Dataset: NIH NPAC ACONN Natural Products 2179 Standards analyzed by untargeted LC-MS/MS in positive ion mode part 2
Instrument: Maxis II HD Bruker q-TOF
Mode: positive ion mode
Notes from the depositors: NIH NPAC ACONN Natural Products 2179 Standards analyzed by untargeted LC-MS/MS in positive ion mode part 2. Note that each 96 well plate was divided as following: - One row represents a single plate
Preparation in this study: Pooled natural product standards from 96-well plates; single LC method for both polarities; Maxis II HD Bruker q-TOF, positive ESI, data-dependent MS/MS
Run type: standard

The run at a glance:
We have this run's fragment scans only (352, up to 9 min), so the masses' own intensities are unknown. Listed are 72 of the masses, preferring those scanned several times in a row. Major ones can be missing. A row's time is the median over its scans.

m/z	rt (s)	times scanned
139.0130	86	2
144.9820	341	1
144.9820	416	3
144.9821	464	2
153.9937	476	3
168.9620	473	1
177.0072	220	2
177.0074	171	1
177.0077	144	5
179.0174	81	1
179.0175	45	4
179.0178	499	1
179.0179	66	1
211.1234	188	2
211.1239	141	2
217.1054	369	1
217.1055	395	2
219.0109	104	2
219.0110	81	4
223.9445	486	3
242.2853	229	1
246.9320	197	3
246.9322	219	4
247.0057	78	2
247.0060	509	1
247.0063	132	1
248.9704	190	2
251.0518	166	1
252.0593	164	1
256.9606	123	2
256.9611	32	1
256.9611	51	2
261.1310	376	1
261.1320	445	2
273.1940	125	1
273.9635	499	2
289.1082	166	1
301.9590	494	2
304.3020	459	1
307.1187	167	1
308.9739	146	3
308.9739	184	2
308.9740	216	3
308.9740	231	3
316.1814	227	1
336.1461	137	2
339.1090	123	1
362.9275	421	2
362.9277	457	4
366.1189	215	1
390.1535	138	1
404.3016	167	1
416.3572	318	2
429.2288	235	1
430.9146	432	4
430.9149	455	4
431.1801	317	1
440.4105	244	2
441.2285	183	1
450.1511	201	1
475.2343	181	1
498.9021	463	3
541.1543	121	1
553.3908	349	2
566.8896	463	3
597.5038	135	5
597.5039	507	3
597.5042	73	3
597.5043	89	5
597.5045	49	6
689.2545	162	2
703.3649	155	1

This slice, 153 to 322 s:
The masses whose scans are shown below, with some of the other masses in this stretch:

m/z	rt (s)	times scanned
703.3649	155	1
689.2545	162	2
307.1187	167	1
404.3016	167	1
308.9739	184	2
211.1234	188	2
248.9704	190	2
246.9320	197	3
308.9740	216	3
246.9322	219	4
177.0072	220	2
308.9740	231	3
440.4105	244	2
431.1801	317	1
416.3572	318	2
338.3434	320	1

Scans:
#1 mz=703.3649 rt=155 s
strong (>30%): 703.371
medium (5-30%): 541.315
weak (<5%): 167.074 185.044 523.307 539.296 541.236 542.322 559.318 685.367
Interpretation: C36H56NaO12+; most likely C36H56O12 as [M+Na]+. No structure assigned.

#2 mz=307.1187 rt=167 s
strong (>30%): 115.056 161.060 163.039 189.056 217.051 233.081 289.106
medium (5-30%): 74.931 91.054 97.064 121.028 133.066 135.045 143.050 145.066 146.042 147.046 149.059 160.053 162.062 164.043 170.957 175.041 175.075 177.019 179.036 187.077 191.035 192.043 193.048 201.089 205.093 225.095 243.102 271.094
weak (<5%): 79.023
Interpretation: C16H19O6+; most likely C16H18O6 as [M+H]+. No structure assigned.

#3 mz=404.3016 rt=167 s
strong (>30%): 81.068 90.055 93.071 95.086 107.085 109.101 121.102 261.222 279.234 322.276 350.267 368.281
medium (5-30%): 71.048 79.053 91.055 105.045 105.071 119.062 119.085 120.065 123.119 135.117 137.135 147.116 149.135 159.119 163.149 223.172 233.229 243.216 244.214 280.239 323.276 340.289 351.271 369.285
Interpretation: C21H42NO6+; most likely C21H41NO6 as [M+H]+. No structure assigned. Class: Carboxylic acids and derivatives.

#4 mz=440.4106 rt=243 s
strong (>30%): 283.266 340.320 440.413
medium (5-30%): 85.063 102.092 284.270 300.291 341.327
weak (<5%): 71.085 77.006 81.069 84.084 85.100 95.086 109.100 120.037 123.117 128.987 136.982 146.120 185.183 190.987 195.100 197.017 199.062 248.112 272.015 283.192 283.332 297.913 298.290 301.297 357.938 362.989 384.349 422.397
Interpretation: C27H54NO3+; most likely C27H53NO3 as [M+H]+. No structure assigned.
Candidates for C27H53NO3 [M+H]+, with the chance of each: CCCCCCCCCCCCCCCC(=O)OCCN1C(C)(C)CC(O)CC1(C)C (in silico): 0.20 | none of these: 0.80

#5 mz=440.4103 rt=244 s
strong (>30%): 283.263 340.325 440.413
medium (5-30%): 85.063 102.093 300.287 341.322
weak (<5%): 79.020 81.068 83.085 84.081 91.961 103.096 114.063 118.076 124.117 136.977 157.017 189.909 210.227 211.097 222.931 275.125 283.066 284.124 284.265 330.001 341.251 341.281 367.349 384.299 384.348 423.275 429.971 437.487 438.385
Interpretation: C27H54NO3+; most likely C27H53NO3 as [M+H]+. No structure assigned.
Candidates for C27H53NO3 [M+H]+, with the chance of each: CCCCCCCCCCCCCCCC(=O)OCCN1C(C)(C)CC(O)CC1(C)C (in silico): 0.20 | none of these: 0.80

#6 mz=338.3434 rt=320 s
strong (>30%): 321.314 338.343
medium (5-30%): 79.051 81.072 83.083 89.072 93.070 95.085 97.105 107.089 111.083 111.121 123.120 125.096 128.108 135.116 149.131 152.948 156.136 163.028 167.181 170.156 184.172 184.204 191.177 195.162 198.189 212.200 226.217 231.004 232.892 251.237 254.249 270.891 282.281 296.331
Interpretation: The ion is C22H44NO+.

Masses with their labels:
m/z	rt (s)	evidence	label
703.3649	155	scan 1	probably C36H56O12 [M+Na]+
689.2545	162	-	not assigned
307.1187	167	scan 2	probably C16H18O6 [M+H]+
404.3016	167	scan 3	probably C21H41NO6 [M+H]+
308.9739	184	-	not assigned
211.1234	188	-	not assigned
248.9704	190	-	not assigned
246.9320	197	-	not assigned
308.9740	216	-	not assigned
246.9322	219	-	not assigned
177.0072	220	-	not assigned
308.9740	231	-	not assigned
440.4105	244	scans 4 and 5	probably C27H53NO3 [M+H]+
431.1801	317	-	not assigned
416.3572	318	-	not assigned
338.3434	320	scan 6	C22H44NO+